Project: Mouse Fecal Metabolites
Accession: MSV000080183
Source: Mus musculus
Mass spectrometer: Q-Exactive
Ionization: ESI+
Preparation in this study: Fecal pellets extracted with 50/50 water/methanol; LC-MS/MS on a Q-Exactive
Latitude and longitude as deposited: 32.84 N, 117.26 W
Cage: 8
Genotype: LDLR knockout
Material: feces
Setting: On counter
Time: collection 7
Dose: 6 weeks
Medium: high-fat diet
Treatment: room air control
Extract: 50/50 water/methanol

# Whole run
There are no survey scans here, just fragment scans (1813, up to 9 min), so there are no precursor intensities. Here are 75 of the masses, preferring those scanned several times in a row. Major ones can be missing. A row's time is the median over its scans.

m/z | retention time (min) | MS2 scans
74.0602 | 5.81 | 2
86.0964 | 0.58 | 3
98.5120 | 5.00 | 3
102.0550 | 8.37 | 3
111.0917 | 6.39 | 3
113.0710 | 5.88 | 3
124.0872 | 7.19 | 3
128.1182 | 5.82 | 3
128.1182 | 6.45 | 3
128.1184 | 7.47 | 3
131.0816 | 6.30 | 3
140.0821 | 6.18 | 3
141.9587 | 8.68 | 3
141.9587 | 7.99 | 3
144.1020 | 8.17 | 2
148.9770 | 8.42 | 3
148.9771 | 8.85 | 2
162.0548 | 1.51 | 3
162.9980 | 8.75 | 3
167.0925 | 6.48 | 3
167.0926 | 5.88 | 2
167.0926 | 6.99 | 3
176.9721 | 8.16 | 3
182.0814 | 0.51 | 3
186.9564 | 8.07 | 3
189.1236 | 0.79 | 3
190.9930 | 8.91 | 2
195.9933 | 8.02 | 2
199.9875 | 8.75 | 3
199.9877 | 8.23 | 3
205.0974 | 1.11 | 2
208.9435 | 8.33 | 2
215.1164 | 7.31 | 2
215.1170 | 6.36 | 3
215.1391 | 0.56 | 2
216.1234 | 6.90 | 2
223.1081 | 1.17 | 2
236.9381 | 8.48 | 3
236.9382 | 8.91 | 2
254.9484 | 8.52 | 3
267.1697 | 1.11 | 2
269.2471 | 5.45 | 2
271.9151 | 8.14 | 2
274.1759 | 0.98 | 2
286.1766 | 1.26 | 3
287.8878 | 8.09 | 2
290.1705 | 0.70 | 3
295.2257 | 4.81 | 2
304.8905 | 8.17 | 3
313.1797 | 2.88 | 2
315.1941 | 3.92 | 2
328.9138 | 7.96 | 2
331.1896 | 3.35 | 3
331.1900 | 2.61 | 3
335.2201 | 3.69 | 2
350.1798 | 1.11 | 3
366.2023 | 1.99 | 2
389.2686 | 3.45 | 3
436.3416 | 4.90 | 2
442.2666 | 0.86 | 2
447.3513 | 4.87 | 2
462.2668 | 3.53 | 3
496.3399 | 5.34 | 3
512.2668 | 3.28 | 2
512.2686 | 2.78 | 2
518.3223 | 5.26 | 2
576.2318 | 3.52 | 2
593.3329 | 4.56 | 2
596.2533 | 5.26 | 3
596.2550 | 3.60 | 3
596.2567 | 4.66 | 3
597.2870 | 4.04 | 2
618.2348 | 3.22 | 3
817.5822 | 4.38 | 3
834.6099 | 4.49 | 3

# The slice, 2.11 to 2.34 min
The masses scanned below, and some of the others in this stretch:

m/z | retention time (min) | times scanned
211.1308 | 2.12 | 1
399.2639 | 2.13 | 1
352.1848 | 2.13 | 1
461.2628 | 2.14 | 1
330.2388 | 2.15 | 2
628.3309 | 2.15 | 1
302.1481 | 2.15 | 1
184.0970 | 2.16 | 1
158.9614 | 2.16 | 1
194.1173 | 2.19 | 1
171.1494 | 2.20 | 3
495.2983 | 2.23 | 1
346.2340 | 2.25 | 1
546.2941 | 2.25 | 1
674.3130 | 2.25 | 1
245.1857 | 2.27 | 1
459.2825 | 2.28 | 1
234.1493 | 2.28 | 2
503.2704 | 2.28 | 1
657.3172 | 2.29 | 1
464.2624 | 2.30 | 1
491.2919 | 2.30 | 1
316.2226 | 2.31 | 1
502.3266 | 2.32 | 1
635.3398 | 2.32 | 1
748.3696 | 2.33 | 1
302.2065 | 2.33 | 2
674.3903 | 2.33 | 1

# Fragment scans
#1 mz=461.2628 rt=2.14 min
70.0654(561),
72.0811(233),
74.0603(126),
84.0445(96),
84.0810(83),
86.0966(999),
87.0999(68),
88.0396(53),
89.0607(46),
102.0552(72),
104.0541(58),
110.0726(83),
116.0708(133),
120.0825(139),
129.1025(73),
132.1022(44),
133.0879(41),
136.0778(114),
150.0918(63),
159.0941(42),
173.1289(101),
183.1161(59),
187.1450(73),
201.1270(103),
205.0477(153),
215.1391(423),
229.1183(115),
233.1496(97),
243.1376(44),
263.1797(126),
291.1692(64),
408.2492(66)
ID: Likely formula C20H36N4O8 ([M+H]+, ion C20H37N4O8+). A better scan would help confirm this. Estimated probability 0.83.
Peaks: 70.0654: C4H8N+; 72.0811: C4H10N+; 74.0603: C3H8NO+; 84.0445: C4H6NO+; 84.0810: C5H10N+; 86.0966: C5H12N+; 88.0396: C3H6NO2+; 102.0552: C4H8NO2+; 116.0708: C5H10NO2+; 129.1025: C6H13N2O+; 132.1022: C6H14NO2+; 150.0918: C9H12NO+; 173.1289: C8H17N2O2+; 183.1161: C14H15+; 187.1450: C9H19N2O2+; 201.1270: C14H17O+; 205.0477: C9H7N3O3+•; 215.1391: C10H19N2O3+; 229.1183: C10H17N2O4+; 233.1496: C10H21N2O4+; 243.1376: C16H19O2+

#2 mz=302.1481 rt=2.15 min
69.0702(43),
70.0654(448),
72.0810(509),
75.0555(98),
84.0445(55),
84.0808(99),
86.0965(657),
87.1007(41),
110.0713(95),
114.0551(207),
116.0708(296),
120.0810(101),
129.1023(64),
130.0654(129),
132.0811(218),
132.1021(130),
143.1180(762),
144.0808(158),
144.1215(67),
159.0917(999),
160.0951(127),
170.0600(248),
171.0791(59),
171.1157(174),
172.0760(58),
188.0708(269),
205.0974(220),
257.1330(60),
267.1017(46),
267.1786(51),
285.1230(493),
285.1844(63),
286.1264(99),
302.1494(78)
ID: Likely trp-pro, NC(Cc1c[nH]c2ccccc12)C(=O)N1CCCC1C(=O)O or a close isomer (C16H19N3O3, [M+H]+). Estimated probability 0.79. Likely class: Carboxylic acids and derivatives.
Peaks: 69.0702: C5H9+; 70.0654: C4H8N+; 72.0810: C4H10N+; 75.0555: C2H7N2O+; 84.0445: C4H6NO+; 84.0808: C5H10N+; 86.0965: C5H12N+; 110.0713: C5H8N3+ (C11H12O3 lost); 114.0551: C5H8NO2+ (C11H12N2O lost); 116.0708: C5H10NO2+ (C11H10N2O lost); 120.0810: C8H10N+ (C8H10N2O3 lost); 129.1023: C6H13N2O+ (C10H7NO2 lost); 130.0654: C9H8N+ (C7H12N2O3 lost); 132.0811: C9H10N+ (C7H10N2O3 lost); 132.1021: C6H14NO2+ (C10H6N2O lost); 143.1180: C7H15N2O+ (C9H5NO2 lost); 144.0808: C10H10N+ (C6H10N2O3 lost); 159.0917: C10H11N2+ (C6H9NO3 lost); 170.0600: C11H8NO+ (C5H12N2O2 lost); 172.0760: C11H10NO+ (C5H10N2O2 lost); 188.0708: C11H10NO2+ (C5H10N2O lost); 205.0974: C11H13N2O2+ (C5H7NO lost); 285.1230: C16H17N2O3+ (NH3 lost); 302.1494: precursor

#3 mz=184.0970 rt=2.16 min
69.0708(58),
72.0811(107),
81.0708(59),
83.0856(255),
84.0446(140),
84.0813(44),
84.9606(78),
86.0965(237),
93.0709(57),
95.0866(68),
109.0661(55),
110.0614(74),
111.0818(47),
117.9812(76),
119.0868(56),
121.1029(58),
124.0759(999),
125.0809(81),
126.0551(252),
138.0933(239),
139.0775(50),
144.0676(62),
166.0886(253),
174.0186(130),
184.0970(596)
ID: The ion is C9H14NO3+. A better scan would help confirm this. Estimated probability 0.96.
Peaks: 69.0708: C5H9+ (C4H5NO3 lost); 72.0811: C4H10N+ (C5H4O3 lost); 81.0708: C6H9+ (C3H5NO3 lost); 83.0856: C6H11+ (C3H3NO3 lost); 84.0446: C4H6NO+ (C5H8O2 lost); 84.0813: C5H10N+ (C4H4O3 lost); 86.0965: C5H12N+ (C4H2O3 lost); 124.0759: C7H10NO+ (C2H4O2 lost); 126.0551: C6H8NO2+ (C3H6O lost); 184.0970: precursor
Structure candidates for C9H13NO3 [M+H]+, most likely first: chaetoglocin C, CCC1CNC(=O)C(C(C)=O)=C1O: 0.16; 3-[[(Z)-4-oxopent-2-en-2-yl]amino]oxolan-2-one, CC(=O)C=C(C)NC1CCOC1=O: 0.03; something else: 0.81

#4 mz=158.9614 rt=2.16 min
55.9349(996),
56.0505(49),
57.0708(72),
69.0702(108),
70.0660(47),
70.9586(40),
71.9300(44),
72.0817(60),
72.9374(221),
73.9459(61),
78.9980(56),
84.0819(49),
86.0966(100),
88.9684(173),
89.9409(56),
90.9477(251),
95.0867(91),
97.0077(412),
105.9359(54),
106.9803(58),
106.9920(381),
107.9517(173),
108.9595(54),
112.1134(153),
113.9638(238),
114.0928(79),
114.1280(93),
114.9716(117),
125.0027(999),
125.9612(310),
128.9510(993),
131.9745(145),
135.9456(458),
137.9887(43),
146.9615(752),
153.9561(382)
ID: Reads as salt cluster ion. Estimated probability 0.80.

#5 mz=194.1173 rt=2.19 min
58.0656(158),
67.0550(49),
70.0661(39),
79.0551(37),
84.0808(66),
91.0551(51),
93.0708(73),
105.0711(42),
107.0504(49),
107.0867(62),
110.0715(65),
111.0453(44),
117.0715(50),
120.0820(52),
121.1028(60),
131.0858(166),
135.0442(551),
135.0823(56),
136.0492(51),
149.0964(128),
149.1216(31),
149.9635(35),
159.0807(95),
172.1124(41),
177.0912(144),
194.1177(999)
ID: Likely formula C11H15NO2 ([M+H]+, ion C11H16NO2+). Estimated probability 0.77.
Peaks: 58.0656: C3H8N+ (C8H8O2 lost); 67.0550: C5H7+ (C6H9NO2 lost); 70.0661: C4H8N+ (C7H8O2 lost); 79.0551: C6H7+ (C5H9NO2 lost); 84.0808: C5H10N+ (C6H6O2 lost); 91.0551: C7H7+ (C4H9NO2 lost); 93.0708: C7H9+ (C4H7NO2 lost); 131.0858: C10H11+ (CH5NO2 lost); 135.0442: C8H7O2+ (C3H9N lost); 149.0964: C10H13O+ (CH3NO lost); 159.0807: C11H11O+ (H2O + NH3 lost); 177.0912: C11H13O2+ (NH3 lost); 194.1177: precursor

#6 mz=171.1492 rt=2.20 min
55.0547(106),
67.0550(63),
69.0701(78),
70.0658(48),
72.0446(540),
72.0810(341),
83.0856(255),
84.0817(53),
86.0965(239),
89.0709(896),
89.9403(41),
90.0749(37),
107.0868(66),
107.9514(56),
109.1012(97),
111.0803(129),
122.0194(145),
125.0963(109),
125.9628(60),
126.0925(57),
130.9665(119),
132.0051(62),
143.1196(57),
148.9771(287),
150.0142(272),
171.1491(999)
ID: Tentatively 3-Cyclohexyl-1,1-dimethylurea, CN(C)C(=O)NC1CCCCC1 (C9H18N2O, [M+H]+). Estimated probability 0.60.
Peaks: 55.0547: C4H7+ (C5H12N2O lost); 67.0550: C5H7+ (C4H12N2O lost); 69.0701: C5H9+ (C4H10N2O lost); 70.0658: C4H8N+ (C5H11NO lost); 72.0446: C3H6NO+ (C6H13N lost); 72.0810: C4H10N+ (C5H9NO lost); 83.0856: C6H11+ (C3H8N2O lost); 84.0817: C5H10N+ (C4H9NO lost); 86.0965: C5H12N+ (C4H7NO lost); 89.0709: C3H9N2O+ (C6H10 lost); 109.1012: C8H13+ (CH6N2O lost); 111.0803: C7H11O+ (C2H8N2 lost); 125.0963: C8H13O+ (CH6N2 lost); 171.1491: precursor
Structure candidates for C9H18N2O [M+H]+, most likely first: 3-Cyclohexyl-1,1-dimethylurea, CN(C)C(=O)NC1CCCCC1: 0.60; something else: 0.40

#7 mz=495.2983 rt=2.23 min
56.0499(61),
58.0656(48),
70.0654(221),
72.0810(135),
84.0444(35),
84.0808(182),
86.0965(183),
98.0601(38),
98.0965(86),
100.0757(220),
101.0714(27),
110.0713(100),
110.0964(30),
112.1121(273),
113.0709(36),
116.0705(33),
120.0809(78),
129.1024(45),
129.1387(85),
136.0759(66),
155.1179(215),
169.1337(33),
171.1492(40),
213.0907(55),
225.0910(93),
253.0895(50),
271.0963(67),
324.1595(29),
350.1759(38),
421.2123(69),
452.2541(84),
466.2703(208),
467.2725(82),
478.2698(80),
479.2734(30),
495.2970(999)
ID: Likely formula C28H38N4O4 ([M+H]+, ion C28H39N4O4+). Estimated probability 0.90.
Peaks: 56.0499: C3H6N+; 58.0656: C3H8N+; 70.0654: C4H8N+; 72.0810: C4H10N+; 84.0444: C4H6NO+; 84.0808: C5H10N+; 86.0965: C5H12N+; 98.0601: C5H8NO+; 98.0965: C6H12N+; 100.0757: C5H10NO+; 101.0714: C4H9N2O+; 110.0713: C5H8N3+; 110.0964: C7H12N+; 112.1121: C7H14N+; 113.0709: C5H9N2O+; 116.0705: C5H10NO2+; 120.0809: C8H10N+; 129.1024: C6H13N2O+; 129.1387: C7H17N2+; 136.0759: C8H10NO+; 155.1179: C8H15N2O+; 169.1337: C9H17N2O+; 171.1492: C9H19N2O+; 213.0907: C14H13O2+; 225.0910: C15H13O2+; 253.0895: C19H11N+•; 271.0963: C16H15O4+; 324.1595: C20H22NO3+ (C8H17N3O lost); 350.1759: C22H24NO3+ (C6H15N3O lost); 421.2123: C25H29N2O4+ (C3H10N2 lost); 452.2541: C26H34N3O4+ (C2H5N lost); 466.2703: C27H36N3O4+ (CH3N lost); 478.2698: C28H36N3O4+ (NH3 lost); 495.2970: precursor
Structure candidates for C28H38N4O4 [M+H]+, most likely first: O=C1CC2NCCCNCCCCN(CCCN1)C(=O)CCc1ccc(O)c(c1)Oc1ccc2cc1 (in silico): 0.13; O=C1CC(c2ccc(O)cc2)NCCCNCCCCN(C(=O)C=Cc2ccc(O)cc2)CCCN1: 0.03; something else: 0.84

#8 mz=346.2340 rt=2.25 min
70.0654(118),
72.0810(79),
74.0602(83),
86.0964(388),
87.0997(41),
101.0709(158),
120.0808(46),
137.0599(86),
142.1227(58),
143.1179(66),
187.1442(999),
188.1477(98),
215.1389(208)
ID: Likely formula C16H31N3O5 ([M+H]+, ion C16H32N3O5+). Estimated probability 0.96. Likely class: Polypeptides.
Peaks: 70.0654: C4H8N+; 72.0810: C4H10N+; 74.0602: C3H8NO+; 86.0964: C5H12N+; 101.0709: C4H9N2O+; 120.0808: C8H10N+; 137.0599: C8H9O2+; 142.1227: C8H16NO+; 143.1179: C7H15N2O+; 187.1442: C9H19N2O2+ (C7H13NO3 lost); 215.1389: C10H19N2O3+ (C6H13NO2 lost)
Structure candidates for C16H31N3O5 [M+H]+, most likely first: Thr-Ile-Ile, CCC(C)C(NC(=O)C(NC(=O)C(N)C(C)O)C(C)CC)C(=O)O: 0.13; Thr-Ile-Leu, CCC(C)C(NC(=O)C(N)C(C)O)C(=O)NC(CC(C)C)C(=O)O: 0.07; Thr-Leu-Ile, CCC(C)C(NC(=O)C(CC(C)C)NC(=O)C(N)C(C)O)C(=O)O: 0.05; something else: 0.75

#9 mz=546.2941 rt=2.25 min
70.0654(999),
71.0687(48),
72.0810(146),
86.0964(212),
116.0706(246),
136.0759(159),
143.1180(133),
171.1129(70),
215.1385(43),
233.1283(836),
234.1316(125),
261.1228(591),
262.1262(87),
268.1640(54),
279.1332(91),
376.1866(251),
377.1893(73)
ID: [M+H]+ of C27H39N5O7; a weak lead is CC(N)C(=O)NC(C(=O)N1CCCC1C(=O)NC(Cc1ccc(O)cc1)C(=O)N1CCCC1C(=O)O)C(C)C or something close to it. Estimated probability 0.56.
Peaks: 70.0654: C4H8N+; 72.0810: C4H10N+; 86.0964: C5H12N+; 116.0706: C5H10NO2+; 136.0759: C8H10NO+; 143.1180: C7H15N2O+; 171.1129: C8H15N2O2+; 215.1385: C10H19N2O3+; 233.1283: C13H17N2O2+; 261.1228: C14H17N2O3+; 279.1332: C14H19N2O4+; 376.1866: C19H26N3O5+ (C8H14N2O2 lost)

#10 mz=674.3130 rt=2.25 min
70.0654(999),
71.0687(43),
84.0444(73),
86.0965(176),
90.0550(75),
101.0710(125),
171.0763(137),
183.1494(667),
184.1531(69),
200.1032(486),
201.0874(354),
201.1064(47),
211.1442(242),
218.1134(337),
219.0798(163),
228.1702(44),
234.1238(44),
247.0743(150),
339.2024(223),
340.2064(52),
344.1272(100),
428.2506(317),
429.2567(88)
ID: Likely formula C28H47N7O10S ([M+H]+, ion C28H48N7O10S+). Estimated probability 0.98.
Peaks: 70.0654: C4H8N+; 84.0444: C4H6NO+; 86.0965: C5H12N+; 90.0550: C3H8NO2+; 101.0710: C4H9N2O+; 171.0763: C7H11N2O3+; 183.1494: C10H19N2O+; 200.1032: C8H14N3O3+; 211.1442: C11H19N2O2+; 218.1134: C8H16N3O4+; 228.1702: C11H22N3O2+; 234.1238: C12H16N3O2+

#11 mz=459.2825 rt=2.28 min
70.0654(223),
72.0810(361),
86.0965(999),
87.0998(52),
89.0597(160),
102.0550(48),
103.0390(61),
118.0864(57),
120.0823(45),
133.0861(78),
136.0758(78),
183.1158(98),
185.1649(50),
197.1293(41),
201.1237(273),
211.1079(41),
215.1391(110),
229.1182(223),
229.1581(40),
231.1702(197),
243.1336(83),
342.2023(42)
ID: Best ion formula, uncertain: C21H39N4O7+. Estimated probability 0.70.
Peaks: 70.0654: C4H8N+; 72.0810: C4H10N+; 86.0965: C5H12N+; 89.0597: C4H9O2+; 102.0550: C4H8NO2+; 103.0390: C4H7O3+; 118.0864: C5H12NO2+; 133.0861: C6H13O3+; 136.0758: C8H10NO+; 185.1649: C10H21N2O+; 197.1293: C10H17N2O2+; 201.1237: C9H17N2O3+; 211.1079: C10H15N2O3+; 215.1391: C10H19N2O3+; 229.1182: C10H17N2O4+; 229.1581: C16H21O+; 231.1702: C11H23N2O3+; 243.1336: C11H19N2O4+; 342.2023: C16H28N3O5+ (C5H11NO2 lost)

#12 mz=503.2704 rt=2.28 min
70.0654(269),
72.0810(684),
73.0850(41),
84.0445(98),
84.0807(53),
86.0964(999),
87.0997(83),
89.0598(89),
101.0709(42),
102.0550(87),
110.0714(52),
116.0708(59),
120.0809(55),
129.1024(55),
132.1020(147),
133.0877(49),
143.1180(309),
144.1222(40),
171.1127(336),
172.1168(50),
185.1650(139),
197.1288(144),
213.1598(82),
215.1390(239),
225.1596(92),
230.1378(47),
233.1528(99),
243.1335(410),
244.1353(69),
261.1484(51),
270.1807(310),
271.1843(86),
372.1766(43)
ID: Likely formula C22H38N4O9 ([M+H]+, ion C22H39N4O9+). Estimated probability 0.70.
Peaks: 70.0654: C4H8N+; 72.0810: C4H10N+; 84.0445: C4H6NO+; 84.0807: C5H10N+; 86.0964: C5H12N+; 89.0598: C4H9O2+; 101.0709: C4H9N2O+; 102.0550: C4H8NO2+; 110.0714: C5H8N3+; 116.0708: C5H10NO2+; 120.0809: C8H10N+; 129.1024: C6H13N2O+; 132.1020: C6H14NO2+; 143.1180: C7H15N2O+; 171.1127: C8H15N2O2+; 185.1650: C10H21N2O+; 197.1288: C10H17N2O2+; 213.1598: C11H21N2O2+; 215.1390: C10H19N2O3+; 225.1596: C12H21N2O2+; 230.1378: C11H20NO4+; 233.1528: C15H21O2+; 243.1335: C11H19N2O4+; 261.1484: C16H21O3+; 270.1807: C13H24N3O3+; 372.1766: C16H26N3O7+ (C6H13NO2 lost)
Structure candidates for C22H38N4O9 [M+H]+, most likely first: CC(C)CC(N)C(=O)NC(CCC(=O)O)C(=O)NC(CCC(=O)O)C(=O)NC(CC(C)C)C(=O)O: 0.13; something else: 0.87

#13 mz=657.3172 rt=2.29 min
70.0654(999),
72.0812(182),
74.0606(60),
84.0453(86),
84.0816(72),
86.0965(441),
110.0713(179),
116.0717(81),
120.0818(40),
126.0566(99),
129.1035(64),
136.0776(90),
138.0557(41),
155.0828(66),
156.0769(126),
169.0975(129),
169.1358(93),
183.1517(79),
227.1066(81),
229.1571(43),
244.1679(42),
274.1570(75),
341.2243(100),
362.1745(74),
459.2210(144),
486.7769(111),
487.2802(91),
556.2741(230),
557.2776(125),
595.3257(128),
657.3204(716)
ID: Best ion formula, uncertain: C30H46N6NaO9+. Another ion of the same compound would help confirm this. Estimated probability 0.52.
Peaks: 70.0654: C4H8N+; 72.0812: C4H10N+; 74.0606: C3H8NO+; 84.0453: C4H6NO+; 84.0816: C5H10N+; 86.0965: C5H12N+; 110.0713: C5H8N3+; 138.0557: C7H8NO2+; 156.0769: C6H10N3O2+; 169.0975: C8H13N2O2+; 227.1066: C15H15O2+; 229.1571: C14H22NaO+; 244.1679: C14H23NNaO+; 274.1570: C18H21NNa+; 657.3204: precursor

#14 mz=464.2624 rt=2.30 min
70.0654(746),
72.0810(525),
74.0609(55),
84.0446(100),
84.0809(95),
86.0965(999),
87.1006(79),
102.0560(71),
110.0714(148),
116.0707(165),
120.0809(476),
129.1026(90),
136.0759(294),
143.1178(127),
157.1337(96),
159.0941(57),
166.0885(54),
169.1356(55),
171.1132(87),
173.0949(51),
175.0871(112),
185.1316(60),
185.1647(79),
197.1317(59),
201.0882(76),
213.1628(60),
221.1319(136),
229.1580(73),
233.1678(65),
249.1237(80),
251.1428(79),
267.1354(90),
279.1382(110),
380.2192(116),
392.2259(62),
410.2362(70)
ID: Low-mass fragments fit 157.1337 C8H17N2O+, 136.0759 C8H10NO+, 129.1026 C6H13N2O+, 120.0809 C8H10N+, 116.0707 C5H10NO2+, 86.0965 C5H12N+, 84.0809 C5H10N+, 84.0446 C4H6NO+, 74.0609 C3H8NO+, 72.0810 C4H10N+, 70.0654 C4H8N+. No confident formula. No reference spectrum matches.

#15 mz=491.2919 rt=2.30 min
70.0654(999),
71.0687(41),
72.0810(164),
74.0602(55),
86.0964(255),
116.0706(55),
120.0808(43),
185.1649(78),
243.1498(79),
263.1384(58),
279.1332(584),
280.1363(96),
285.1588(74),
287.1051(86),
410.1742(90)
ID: Low-mass fragments fit 116.0706 C5H10NO2+, 86.0964 C5H12N+, 74.0602 C3H8NO+, 72.0810 C4H10N+, 70.0654 C4H8N+. No confident formula. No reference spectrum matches.

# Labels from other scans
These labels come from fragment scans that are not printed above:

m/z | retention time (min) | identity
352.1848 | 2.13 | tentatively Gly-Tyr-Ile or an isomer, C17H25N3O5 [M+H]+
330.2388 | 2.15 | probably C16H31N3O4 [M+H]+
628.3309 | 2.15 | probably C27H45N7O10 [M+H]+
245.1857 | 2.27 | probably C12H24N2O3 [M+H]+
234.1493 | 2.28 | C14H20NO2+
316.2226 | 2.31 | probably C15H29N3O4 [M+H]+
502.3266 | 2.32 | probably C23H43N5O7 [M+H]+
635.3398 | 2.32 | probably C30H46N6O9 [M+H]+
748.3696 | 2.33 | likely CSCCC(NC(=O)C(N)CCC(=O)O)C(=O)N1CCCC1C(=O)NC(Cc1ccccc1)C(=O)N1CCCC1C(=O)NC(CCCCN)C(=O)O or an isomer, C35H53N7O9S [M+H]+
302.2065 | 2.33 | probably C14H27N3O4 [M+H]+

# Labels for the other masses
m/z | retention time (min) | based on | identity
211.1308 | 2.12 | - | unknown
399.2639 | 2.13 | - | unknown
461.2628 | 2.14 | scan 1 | probably C20H36N4O8 [M+H]+
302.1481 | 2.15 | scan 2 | likely trp-pro or an isomer, C16H19N3O3 [M+H]+
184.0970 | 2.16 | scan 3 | probably C9H14NO3+
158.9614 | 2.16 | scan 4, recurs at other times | probably a salt cluster ion (perhaps background, or a peak's tail)
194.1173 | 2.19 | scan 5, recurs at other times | probably C11H15NO2 [M+H]+ (perhaps background, or a peak's tail)
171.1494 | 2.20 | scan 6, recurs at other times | tentatively 3-Cyclohexyl-1,1-dimethylurea, C9H18N2O [M+H]+ (perhaps background, or a peak's tail)
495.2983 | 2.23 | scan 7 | probably C28H38N4O4 [M+H]+
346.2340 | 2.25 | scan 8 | probably C16H31N3O5 [M+H]+
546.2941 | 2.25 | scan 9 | tentatively CC(N)C(=O)NC(C(=O)N1CCCC1C(=O)NC(Cc1ccc(O)cc1)C(=O)N1CCCC1C(=O)O)C(C)C or an isomer, C27H39N5O7 [M+H]+
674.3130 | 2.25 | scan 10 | probably C28H47N7O10S [M+H]+
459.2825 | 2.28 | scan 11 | tentatively C21H39N4O7+
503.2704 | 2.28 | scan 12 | probably C22H38N4O9 [M+H]+
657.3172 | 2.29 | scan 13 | tentatively C30H46N6NaO9+
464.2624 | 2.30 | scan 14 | unknown
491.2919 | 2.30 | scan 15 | unknown
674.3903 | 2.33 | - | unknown